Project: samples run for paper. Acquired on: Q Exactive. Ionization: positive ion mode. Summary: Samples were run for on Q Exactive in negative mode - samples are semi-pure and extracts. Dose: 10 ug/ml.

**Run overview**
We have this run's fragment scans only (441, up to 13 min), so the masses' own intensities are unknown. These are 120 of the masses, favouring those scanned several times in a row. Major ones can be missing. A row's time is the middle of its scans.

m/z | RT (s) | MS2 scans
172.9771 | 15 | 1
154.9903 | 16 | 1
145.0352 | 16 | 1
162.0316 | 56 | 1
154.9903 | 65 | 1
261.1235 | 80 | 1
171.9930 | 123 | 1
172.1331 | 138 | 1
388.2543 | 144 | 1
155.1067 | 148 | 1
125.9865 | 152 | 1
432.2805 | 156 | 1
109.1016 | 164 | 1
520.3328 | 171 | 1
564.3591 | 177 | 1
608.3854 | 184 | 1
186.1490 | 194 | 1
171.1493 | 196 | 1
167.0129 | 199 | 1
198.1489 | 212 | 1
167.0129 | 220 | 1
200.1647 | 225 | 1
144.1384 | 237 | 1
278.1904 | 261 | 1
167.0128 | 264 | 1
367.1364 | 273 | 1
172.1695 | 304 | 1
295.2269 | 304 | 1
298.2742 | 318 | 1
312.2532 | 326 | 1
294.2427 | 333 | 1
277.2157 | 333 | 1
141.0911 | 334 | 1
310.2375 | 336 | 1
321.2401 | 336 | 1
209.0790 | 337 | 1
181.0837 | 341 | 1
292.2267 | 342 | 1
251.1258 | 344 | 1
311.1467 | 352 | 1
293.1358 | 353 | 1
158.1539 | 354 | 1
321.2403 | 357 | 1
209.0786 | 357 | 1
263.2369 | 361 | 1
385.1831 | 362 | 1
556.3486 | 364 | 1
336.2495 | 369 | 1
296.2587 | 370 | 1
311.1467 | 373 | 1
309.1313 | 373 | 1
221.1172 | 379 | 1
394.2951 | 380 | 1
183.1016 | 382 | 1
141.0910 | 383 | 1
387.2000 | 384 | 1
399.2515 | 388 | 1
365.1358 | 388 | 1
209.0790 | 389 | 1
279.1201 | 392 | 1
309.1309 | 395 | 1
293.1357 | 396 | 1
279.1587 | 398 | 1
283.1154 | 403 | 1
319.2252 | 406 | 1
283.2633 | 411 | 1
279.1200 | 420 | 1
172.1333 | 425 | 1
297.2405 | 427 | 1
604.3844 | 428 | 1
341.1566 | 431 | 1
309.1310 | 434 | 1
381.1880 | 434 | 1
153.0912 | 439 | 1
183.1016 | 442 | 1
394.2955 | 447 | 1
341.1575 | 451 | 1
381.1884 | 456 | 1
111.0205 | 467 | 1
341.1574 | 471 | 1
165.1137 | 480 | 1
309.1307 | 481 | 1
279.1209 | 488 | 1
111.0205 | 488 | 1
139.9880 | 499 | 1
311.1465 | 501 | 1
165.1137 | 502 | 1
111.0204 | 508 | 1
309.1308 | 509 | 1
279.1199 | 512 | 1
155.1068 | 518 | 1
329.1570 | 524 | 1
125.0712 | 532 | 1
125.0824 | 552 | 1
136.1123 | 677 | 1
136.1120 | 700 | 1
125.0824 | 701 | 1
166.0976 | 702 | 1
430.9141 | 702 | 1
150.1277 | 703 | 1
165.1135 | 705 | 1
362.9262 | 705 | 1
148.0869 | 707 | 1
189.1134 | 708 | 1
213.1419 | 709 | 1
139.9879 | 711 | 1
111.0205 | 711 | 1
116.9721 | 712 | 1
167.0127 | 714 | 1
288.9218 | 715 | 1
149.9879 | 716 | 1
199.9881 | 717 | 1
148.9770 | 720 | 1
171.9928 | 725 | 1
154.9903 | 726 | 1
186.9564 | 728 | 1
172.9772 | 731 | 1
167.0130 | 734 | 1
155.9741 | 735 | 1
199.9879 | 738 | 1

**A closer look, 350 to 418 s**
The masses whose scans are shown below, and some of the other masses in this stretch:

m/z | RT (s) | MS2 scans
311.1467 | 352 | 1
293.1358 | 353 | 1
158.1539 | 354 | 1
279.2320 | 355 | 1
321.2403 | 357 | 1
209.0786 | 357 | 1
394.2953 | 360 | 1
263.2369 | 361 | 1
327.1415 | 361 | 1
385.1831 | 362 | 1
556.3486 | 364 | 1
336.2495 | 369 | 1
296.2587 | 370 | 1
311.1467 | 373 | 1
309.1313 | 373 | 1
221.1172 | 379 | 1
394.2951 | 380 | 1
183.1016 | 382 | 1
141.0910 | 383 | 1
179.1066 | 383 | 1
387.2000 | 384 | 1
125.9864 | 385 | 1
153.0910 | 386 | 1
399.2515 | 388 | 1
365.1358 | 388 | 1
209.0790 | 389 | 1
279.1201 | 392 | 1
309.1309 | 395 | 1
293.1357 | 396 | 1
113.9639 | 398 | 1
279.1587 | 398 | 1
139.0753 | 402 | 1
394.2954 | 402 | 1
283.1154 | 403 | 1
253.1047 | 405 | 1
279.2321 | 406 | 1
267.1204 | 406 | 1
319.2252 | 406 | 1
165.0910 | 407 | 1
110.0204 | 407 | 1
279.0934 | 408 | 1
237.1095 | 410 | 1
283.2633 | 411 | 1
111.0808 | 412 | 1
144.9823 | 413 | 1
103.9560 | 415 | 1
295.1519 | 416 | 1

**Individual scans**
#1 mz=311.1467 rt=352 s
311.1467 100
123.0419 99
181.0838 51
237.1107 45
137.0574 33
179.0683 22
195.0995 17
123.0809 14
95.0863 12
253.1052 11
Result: C14H24NaO6+; most likely C14H24O6 as [M+Na]+. No structure assigned. Confidence 0.84.
Fragment ions:
95.0863 C7H11+
123.0419 C5H8NaO2+ (loss of C9H16O4)
123.0809 C8H11O+ (loss of C6H13NaO5)
137.0574 C6H10NaO2+ (loss of C8H14O4)
179.0683 C8H12NaO3+ (loss of C6H12O3)
181.0838 C8H14NaO3+ (loss of C6H10O3)
195.0995 C9H16NaO3+ (loss of C5H8O3)
237.1107 C11H18NaO4+ (loss of C3H6O2)
253.1052 C11H18NaO5+ (loss of C3H6O)
311.1467 C14H24NaO6+ precursor

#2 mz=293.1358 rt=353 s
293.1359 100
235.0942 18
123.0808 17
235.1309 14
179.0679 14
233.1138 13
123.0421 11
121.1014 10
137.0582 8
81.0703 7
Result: Ion formula probably C14H22NaO5+. Confidence 0.75.
Candidates for C14H22O5 [M+Na]+, with the chance of each:
2,2-dimethyl-5-octanoyl-1,3-dioxane-4,6-dione, CCCCCCCC(=O)C1C(=O)OC(C)(C)OC1=O: 0.10
something else: 0.90
Fragment ions:
81.0703 C6H9+
121.1014 C9H13+ (loss of C5H9NaO5)
123.0421 C5H8NaO2+ (loss of C9H14O3)
123.0808 C8H11O+ (loss of C6H11NaO4)
137.0582 C6H10NaO2+ (loss of C8H12O3)
179.0679 C8H12NaO3+ (loss of C6H10O2)
235.0942 C11H16NaO4+ (loss of C3H6O)
235.1309 C12H20NaO3+ (loss of C2H2O2)
293.1359 C14H22NaO5+ precursor

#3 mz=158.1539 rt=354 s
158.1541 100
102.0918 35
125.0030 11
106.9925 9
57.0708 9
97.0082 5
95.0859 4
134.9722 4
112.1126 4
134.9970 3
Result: C9H20NO+; most likely C9H19NO as [M+H]+. No structure assigned. Confidence 0.80.
Fragment ions:
57.0708 C4H9+ (loss of C5H11NO)
95.0859 C7H11+
102.0918 C5H12NO+ (loss of C4H8)
112.1126 C7H14N+ (loss of C2H6O)
158.1541 C9H20NO+ precursor

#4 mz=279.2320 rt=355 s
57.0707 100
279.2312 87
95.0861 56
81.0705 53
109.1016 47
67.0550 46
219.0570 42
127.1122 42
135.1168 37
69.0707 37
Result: The ion is C18H31O2+. Confidence 1.00. Class: Fatty Acyls.
Fragment ions:
57.0707 C4H9+
67.0550 C5H7+
69.0707 C5H9+
81.0705 C6H9+ (loss of C12H22O2)
95.0861 C7H11+ (loss of C11H20O2)
109.1016 C8H13+ (loss of C10H18O2)
127.1122 C8H15O+ (loss of C10H16O)
135.1168 C10H15+ (loss of C8H16O2)
279.2312 C18H31O2+ precursor

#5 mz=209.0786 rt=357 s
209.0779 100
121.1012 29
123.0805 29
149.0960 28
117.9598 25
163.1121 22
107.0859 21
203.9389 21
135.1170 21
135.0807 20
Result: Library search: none. Formula: undetermined. By mass alone: 107.0859 C8H11+.

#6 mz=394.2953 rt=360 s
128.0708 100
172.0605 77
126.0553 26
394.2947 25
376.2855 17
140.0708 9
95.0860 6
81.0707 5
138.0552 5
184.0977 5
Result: The ion is C23H40NO4+. Confidence 0.99.
Fragment ions:
81.0707 C6H9+
95.0860 C7H11+
126.0553 C6H8NO2+
128.0708 C6H10NO2+
138.0552 C7H8NO2+
140.0708 C7H10NO2+
172.0605 C7H10NO4+
184.0977 C9H14NO3+
376.2855 C23H38NO3+ (loss of H2O)
394.2947 C23H40NO4+ precursor

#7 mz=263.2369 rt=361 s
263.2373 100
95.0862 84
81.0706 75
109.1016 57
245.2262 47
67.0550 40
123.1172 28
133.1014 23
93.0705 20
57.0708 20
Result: The ion is C18H31O+. Confidence 1.00. Class: Fatty Acyls.
Fragment ions:
57.0708 C4H9+
67.0550 C5H7+ (loss of C13H24O)
81.0706 C6H9+ (loss of C12H22O)
93.0705 C7H9+ (loss of C11H22O)
95.0862 C7H11+ (loss of C11H20O)
109.1016 C8H13+ (loss of C10H18O)
123.1172 C9H15+ (loss of C9H16O)
133.1014 C10H13+ (loss of C8H18O)
263.2373 C18H31O+ precursor

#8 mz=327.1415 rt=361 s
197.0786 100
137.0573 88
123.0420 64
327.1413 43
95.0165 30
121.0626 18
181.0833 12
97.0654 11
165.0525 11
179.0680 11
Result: C14H24NaO7+; most likely C14H24O7 as [M+Na]+. No structure assigned. Confidence 0.85.
Fragment ions:
97.0654 C6H9O+
121.0626 C6H10NaO+
123.0420 C5H8NaO2+
137.0573 C6H10NaO2+ (loss of C8H14O5)
165.0525 C7H10NaO3+ (loss of C7H14O4)
179.0680 C8H12NaO3+ (loss of C6H12O4)
181.0833 C8H14NaO3+ (loss of C6H10O4)
197.0786 C8H14NaO4+ (loss of C6H10O3)
327.1413 C14H24NaO7+ precursor

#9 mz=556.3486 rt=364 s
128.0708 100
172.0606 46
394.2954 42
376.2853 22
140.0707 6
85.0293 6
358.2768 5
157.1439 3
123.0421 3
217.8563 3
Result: C29H50NO9+; most likely C29H49NO9 as [M+H]+. No structure assigned. Confidence 0.92.
Fragment ions:
85.0293 C4H5O2+
128.0708 C6H10NO2+
140.0707 C7H10NO2+
172.0606 C7H10NO4+
358.2768 C23H36NO2+ (loss of C6H14O7)
376.2853 C23H38NO3+ (loss of C6H12O6)
394.2954 C23H40NO4+ (loss of C6H10O5)

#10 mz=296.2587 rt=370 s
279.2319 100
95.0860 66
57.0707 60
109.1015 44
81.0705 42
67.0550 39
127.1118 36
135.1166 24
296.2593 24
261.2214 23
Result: The ion is C18H34NO2+. Confidence 1.00.
Fragment ions:
57.0707 C4H9+
67.0550 C5H7+
81.0705 C6H9+
95.0860 C7H11+
109.1015 C8H13+ (loss of C10H21NO2)
127.1118 C8H15O+ (loss of C10H19NO)
135.1166 C10H15+ (loss of C8H19NO2)
261.2214 C18H29O+ (loss of H2O + NH3)
279.2319 C18H31O2+ (loss of NH3)
296.2593 C18H34NO2+ precursor

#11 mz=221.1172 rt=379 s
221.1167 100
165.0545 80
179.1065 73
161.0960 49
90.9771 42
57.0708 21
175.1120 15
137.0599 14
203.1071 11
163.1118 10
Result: The ion is C13H17O3+. Confidence 1.00.
Fragment ions:
57.0708 C4H9+ (loss of C9H8O3)
137.0599 C8H9O2+ (loss of C5H8O)
161.0960 C11H13O+ (loss of C2H4O2)
163.1118 C11H15O+ (loss of C2H2O2)
165.0545 C9H9O3+ (loss of C4H8)
175.1120 C12H15O+ (loss of CH2O2)
179.1065 C11H15O2+ (loss of C2H2O)
203.1071 C13H15O2+ (loss of H2O)
221.1167 C13H17O3+ precursor

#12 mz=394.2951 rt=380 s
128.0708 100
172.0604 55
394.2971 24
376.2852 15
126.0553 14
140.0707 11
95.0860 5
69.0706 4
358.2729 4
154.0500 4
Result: The ion is C23H40NO4+. Confidence 0.99.
Fragment ions:
69.0706 C5H9+
95.0860 C7H11+
126.0553 C6H8NO2+
128.0708 C6H10NO2+
140.0707 C7H10NO2+
154.0500 C7H8NO3+
172.0604 C7H10NO4+
376.2852 C23H38NO3+ (loss of H2O)
394.2971 C23H40NO4+ precursor

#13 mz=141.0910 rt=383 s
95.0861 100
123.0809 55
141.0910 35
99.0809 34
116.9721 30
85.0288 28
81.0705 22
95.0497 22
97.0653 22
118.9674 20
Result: The ion is C8H13O2+. Confidence 1.00.
Fragment ions:
81.0705 C6H9+ (loss of C2H4O2)
85.0288 C4H5O2+ (loss of C4H8)
95.0497 C6H7O+ (loss of C2H6O)
95.0861 C7H11+ (loss of CH2O2)
97.0653 C6H9O+ (loss of C2H4O)
99.0809 C6H11O+ (loss of C2H2O)
123.0809 C8H11O+ (loss of H2O)
141.0910 C8H13O2+ precursor

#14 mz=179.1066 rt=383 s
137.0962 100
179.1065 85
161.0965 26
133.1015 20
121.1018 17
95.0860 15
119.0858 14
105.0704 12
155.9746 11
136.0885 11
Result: The ion is C11H15O2+. Confidence 1.00. Class: Organooxygen compounds.
Fragment ions:
95.0860 C7H11+ (loss of C4H4O2)
105.0704 C8H9+ (loss of C3H6O2)
119.0858 C9H11+ (loss of C2H4O2)
121.1018 C9H13+ (loss of C2H2O2)
133.1015 C10H13+ (loss of CH2O2)
136.0885 C9H12O+•
137.0962 C9H13O+ (loss of C2H2O)
161.0965 C11H13O+ (loss of H2O)
179.1065 C11H15O2+ precursor

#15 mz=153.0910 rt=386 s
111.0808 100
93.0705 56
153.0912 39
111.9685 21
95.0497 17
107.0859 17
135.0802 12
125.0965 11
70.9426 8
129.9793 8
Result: The ion is C9H13O2+. Confidence 0.99.
Fragment ions:
93.0705 C7H9+ (loss of C2H4O2)
95.0497 C6H7O+ (loss of C3H6O)
107.0859 C8H11+ (loss of CH2O2)
111.0808 C7H11O+ (loss of C2H2O)
125.0965 C8H13O+ (loss of CO)
135.0802 C9H11O+ (loss of H2O)
153.0912 C9H13O2+ precursor

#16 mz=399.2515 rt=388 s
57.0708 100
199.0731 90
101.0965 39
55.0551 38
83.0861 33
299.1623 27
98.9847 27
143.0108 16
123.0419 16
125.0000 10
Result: Tri(butoxyethyl)phosphate, CCCCOCCOP(=O)(OCCOCCCC)OCCOCCCC; C18H39O7P, [M+H]+. No standard was run. Confidence 0.97. Class: Organic phosphoric acids and derivatives.
Candidates for C18H39O7P [M+H]+, with the chance of each:
Tri(butoxyethyl)phosphate, CCCCOCCOP(=O)(OCCOCCCC)OCCOCCCC: 0.97
something else: 0.03
Fragment ions:
55.0551 C4H7+
57.0708 C4H9+
83.0861 C6H11+
98.9847 H4O4P+
101.0965 C6H13O+
125.0000 C2H6O4P+
143.0108 C2H8O5P+
199.0731 C6H16O5P+
299.1623 C12H28O6P+ (loss of C6H12O)

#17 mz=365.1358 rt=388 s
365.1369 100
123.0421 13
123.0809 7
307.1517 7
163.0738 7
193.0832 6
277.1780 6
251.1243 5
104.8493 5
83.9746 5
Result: Ion formula probably C20H22NaO5+.

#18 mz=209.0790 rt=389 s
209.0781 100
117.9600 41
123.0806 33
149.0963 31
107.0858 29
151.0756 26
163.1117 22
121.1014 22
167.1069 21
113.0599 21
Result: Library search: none. Formula: undetermined. By mass alone: 107.0858 C8H11+.

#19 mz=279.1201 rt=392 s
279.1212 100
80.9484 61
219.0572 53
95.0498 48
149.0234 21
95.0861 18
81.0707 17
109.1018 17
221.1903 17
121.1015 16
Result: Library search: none. Formula: undetermined. By mass alone: 121.1015 C9H13+, 109.1018 C8H13+, 95.0861 C7H11+, 95.0498 C6H7O+, 81.0707 C6H9+.

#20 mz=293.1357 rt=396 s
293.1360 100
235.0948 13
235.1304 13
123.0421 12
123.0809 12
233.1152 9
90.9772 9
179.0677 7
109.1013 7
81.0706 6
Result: Ion formula probably C14H22NaO5+. Confidence 0.75.
Candidates for C14H22O5 [M+Na]+, with the chance of each:
CC(=O)OCC=C(C)C1OC(=O)C(C)(C)C(O)C1C: 0.13
CC(=O)OC1C(C)C(=O)OC2C(C)CC(C)OC21C (in silico): 0.03
something else: 0.84
Fragment ions:
81.0706 C6H9+
109.1013 C8H13+ (loss of C6H9NaO5)
123.0421 C5H8NaO2+ (loss of C9H14O3)
123.0809 C8H11O+ (loss of C6H11NaO4)
179.0677 C8H12NaO3+ (loss of C6H10O2)
233.1152 C12H18NaO3+ (loss of C2H4O2)
235.0948 C11H16NaO4+ (loss of C3H6O)
235.1304 C12H20NaO3+ (loss of C2H2O2)
293.1360 C14H22NaO5+ precursor

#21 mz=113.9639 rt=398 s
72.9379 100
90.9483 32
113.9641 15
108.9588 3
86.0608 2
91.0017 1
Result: Likely iron adduct ion: FeC2H4NO+. Confidence 0.97.

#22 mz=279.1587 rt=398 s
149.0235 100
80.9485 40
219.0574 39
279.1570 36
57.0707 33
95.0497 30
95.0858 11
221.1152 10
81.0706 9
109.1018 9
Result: C16H23O4+; most likely C16H22O4 as [M+H]+. No structure assigned. Confidence 0.83. Class: Benzene and substituted derivatives.
Candidates for C16H22O4 [M+H]+, with the chance of each:
Dibutyl phthalate, CCCCOC(=O)c1ccccc1C(=O)OCCCC: 0.26
Diisobutyl phthalate, CC(C)COC(=O)c1ccccc1C(=O)OCC(C)C: 0.15
O=C1CCC2(CC1)OOC1(O2)C2CC3CC(C2)CC1C3: 0.07
something else: 0.52
Fragment ions:
57.0707 C4H9+
81.0706 C6H9+ (loss of C10H14O4)
95.0497 C6H7O+ (loss of C10H16O3)
95.0858 C7H11+ (loss of C9H12O4)
109.1018 C8H13+ (loss of C8H10O4)
149.0235 C8H5O3+ (loss of C8H18O)
279.1570 C16H23O4+ precursor

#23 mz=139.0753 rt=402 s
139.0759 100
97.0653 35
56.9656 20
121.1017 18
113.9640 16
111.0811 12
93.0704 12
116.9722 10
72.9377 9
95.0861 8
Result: The ion is C8H11O2+.

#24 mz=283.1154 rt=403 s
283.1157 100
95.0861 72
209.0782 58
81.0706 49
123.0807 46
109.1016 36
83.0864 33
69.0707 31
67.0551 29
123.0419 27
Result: C12H20NaO6+; most likely C12H20O6 as [M+Na]+. No structure assigned. Confidence 0.77.
Fragment ions:
67.0551 C5H7+
69.0707 C5H9+
81.0706 C6H9+
83.0864 C6H11+
95.0861 C7H11+ (loss of C5H9NaO6)
109.1016 C8H13+ (loss of C4H7NaO6)
123.0419 C5H8NaO2+ (loss of C7H12O4)
123.0807 C8H11O+ (loss of C4H9NaO5)
283.1157 C12H20NaO6+ precursor

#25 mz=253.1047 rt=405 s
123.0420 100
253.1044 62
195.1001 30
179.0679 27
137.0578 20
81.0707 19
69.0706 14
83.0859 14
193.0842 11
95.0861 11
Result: Ion formula probably C11H18NaO5+. Confidence 0.63.
Fragment ions:
69.0706 C5H9+ (loss of C6H9NaO5)
81.0707 C6H9+ (loss of C5H9NaO5)
83.0859 C6H11+ (loss of C5H7NaO5)
95.0861 C7H11+ (loss of C4H7NaO5)
123.0420 C5H8NaO2+ (loss of C6H10O3)
137.0578 C6H10NaO2+ (loss of C5H8O3)
179.0679 C8H12NaO3+ (loss of C3H6O2)
193.0842 C9H14NaO3+ (loss of C2H4O2)
195.1001 C9H16NaO3+ (loss of C2H2O2)
253.1044 C11H18NaO5+ precursor

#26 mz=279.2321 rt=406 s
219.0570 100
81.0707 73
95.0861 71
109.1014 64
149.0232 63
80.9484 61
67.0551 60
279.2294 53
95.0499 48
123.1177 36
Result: The ion is C18H31O2+. Confidence 1.00.
Fragment ions:
67.0551 C5H7+
81.0707 C6H9+ (loss of C12H22O2)
95.0499 C6H7O+ (loss of C12H24O)
95.0861 C7H11+ (loss of C11H20O2)
109.1014 C8H13+ (loss of C10H18O2)
123.1177 C9H15+ (loss of C9H16O2)

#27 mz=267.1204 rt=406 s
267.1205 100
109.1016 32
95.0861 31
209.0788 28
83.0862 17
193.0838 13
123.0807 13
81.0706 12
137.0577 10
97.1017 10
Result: Ion formula probably C12H20NaO5+. Confidence 0.70.
Fragment ions:
81.0706 C6H9+ (loss of C6H11NaO5)
83.0862 C6H11+ (loss of C6H9NaO5)
95.0861 C7H11+ (loss of C5H9NaO5)
97.1017 C7H13+ (loss of C5H7NaO5)
109.1016 C8H13+ (loss of C4H7NaO5)
123.0807 C8H11O+ (loss of C4H9NaO4)
137.0577 C6H10NaO2+ (loss of C6H10O3)
193.0838 C9H14NaO3+ (loss of C3H6O2)
209.0788 C9H14NaO4+ (loss of C3H6O)
267.1205 C12H20NaO5+ precursor

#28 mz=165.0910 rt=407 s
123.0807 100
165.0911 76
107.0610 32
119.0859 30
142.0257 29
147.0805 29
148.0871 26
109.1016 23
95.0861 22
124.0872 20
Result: The ion is C10H13O2+. Confidence 1.00.
Fragment ions:
95.0861 C7H11+ (loss of C3H2O2)
109.1016 C8H13+ (loss of C2O2)
119.0859 C9H11+ (loss of CH2O2)
123.0807 C8H11O+ (loss of C2H2O)
147.0805 C10H11O+ (loss of H2O)
165.0911 C10H13O2+ precursor

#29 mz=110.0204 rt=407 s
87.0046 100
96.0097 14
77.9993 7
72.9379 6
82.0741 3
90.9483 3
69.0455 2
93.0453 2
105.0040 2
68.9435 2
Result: Likely inorganic or metal-containing ion. This scan alone may not settle the call. Confidence 0.90.

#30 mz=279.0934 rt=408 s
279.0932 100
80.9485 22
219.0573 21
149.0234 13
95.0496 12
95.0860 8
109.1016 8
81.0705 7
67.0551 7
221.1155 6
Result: Ion formula probably C18H16OP+. This scan alone may not settle the call.

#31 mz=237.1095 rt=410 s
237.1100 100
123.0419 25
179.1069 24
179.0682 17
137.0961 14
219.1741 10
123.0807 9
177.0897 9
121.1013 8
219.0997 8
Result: C11H18NaO4+; most likely C11H18O4 as [M+Na]+. No structure assigned. Confidence 0.81.
Fragment ions:
121.1013 C9H13+ (loss of C2H5NaO4)
123.0419 C5H8NaO2+ (loss of C6H10O2)
123.0807 C8H11O+ (loss of C3H7NaO3)
137.0961 C9H13O+ (loss of C2H5NaO3)
177.0897 C9H14NaO2+ (loss of C2H4O2)
179.0682 C8H12NaO3+ (loss of C3H6O)
179.1069 C11H15O2+
219.0997 C11H16NaO3+ (loss of H2O)
237.1100 C11H18NaO4+ precursor

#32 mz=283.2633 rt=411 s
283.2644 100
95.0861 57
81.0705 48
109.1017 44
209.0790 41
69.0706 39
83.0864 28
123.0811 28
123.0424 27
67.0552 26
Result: C18H35O2+; most likely C18H34O2 as [M+H]+. No structure assigned. Confidence 0.78.
Fragment ions:
67.0552 C5H7+
69.0706 C5H9+
81.0705 C6H9+
83.0864 C6H11+
95.0861 C7H11+ (loss of C11H24O2)
109.1017 C8H13+ (loss of C10H22O2)
123.0811 C8H11O+
283.2644 C18H35O2+ precursor

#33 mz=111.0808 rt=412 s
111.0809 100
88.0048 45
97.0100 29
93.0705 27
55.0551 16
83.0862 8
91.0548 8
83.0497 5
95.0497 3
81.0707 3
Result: C7H11O+; most likely C7H10O as [M+H]+. No structure assigned.

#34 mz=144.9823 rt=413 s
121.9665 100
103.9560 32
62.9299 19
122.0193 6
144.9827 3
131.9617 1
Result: Likely inorganic or metal-containing ion. Confidence 0.80.

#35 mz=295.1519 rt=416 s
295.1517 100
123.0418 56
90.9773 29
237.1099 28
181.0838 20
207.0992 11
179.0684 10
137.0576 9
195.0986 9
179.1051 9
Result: Ion formula probably C14H24NaO5+. The call may need more than this one scan. Confidence 0.55.
Candidates for C14H24O5 [M+Na]+, with the chance of each:
CC(=O)OC1CC(C(C)(C)O)C(OC(C)=O)CC1C: 0.14
something else: 0.86
Fragment ions:
123.0418 C5H8NaO2+ (loss of C9H16O3)
137.0576 C6H10NaO2+ (loss of C8H14O3)
179.0684 C8H12NaO3+ (loss of C6H12O2)
179.1051 C9H16NaO2+ (loss of C5H8O3)
181.0838 C8H14NaO3+ (loss of C6H10O2)
207.0992 C10H16NaO3+ (loss of C4H8O2)
237.1099 C11H18NaO4+ (loss of C3H6O)
295.1517 C14H24NaO5+ precursor

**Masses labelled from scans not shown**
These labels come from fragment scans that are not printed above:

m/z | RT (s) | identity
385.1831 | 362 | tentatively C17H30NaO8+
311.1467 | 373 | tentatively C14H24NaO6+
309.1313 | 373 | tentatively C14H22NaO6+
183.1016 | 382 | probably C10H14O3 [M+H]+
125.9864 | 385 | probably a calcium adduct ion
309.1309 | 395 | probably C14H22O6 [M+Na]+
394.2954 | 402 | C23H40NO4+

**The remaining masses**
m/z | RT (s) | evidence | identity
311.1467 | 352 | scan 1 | probably C14H24O6 [M+Na]+
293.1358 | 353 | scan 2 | tentatively C14H22NaO5+
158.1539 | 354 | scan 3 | probably C9H19NO [M+H]+
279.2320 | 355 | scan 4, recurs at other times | C18H31O2+ (perhaps background, or a peak's tail)
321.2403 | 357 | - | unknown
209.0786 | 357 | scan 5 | unknown
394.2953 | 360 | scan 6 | C23H40NO4+
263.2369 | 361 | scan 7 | C18H31O+
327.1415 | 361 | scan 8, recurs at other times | probably C14H24O7 [M+Na]+ (perhaps background, or a peak's tail)
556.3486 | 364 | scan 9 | probably C29H49NO9 [M+H]+
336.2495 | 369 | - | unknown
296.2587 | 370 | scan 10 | C18H34NO2+
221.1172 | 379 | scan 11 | C13H17O3+
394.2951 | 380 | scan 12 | C23H40NO4+
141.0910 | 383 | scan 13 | C8H13O2+
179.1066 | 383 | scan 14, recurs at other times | C11H15O2+ (perhaps background, or a peak's tail)
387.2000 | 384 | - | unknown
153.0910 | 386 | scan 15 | C9H13O2+
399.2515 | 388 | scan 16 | Tri(butoxyethyl)phosphate, C18H39O7P [M+H]+, usually a lab contaminant
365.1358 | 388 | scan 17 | tentatively C20H22NaO5+
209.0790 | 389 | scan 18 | unknown
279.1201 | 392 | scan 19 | unknown
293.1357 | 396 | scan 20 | tentatively C14H22NaO5+
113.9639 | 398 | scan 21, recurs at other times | probably an iron adduct ion (perhaps background, or a peak's tail)
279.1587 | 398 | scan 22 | probably C16H22O4 [M+H]+
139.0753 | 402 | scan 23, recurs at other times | probably C8H11O2+ (perhaps background, or a peak's tail)
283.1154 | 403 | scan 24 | probably C12H20O6 [M+Na]+
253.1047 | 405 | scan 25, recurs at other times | tentatively C11H18NaO5+ (perhaps background, or a peak's tail)
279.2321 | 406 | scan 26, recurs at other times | C18H31O2+ (perhaps background, or a peak's tail)
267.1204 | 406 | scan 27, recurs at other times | tentatively C12H20NaO5+ (perhaps background, or a peak's tail)
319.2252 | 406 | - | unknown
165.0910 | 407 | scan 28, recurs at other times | C10H13O2+ (perhaps background, or a peak's tail)
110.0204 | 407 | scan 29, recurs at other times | probably an inorganic or metal-containing ion (perhaps background, or a peak's tail)
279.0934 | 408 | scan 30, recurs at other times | tentatively C18H16OP+ (perhaps background, or a peak's tail)
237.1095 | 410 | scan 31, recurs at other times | probably C11H18O4 [M+Na]+ (perhaps background, or a peak's tail)
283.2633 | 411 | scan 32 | probably C18H34O2 [M+H]+
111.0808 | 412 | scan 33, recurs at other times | probably C7H10O [M+H]+ (perhaps background, or a peak's tail)
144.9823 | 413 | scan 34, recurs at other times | probably an inorganic or metal-containing ion (perhaps background, or a peak's tail)
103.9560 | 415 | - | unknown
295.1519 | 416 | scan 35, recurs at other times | tentatively C14H24NaO5+ (perhaps background, or a peak's tail)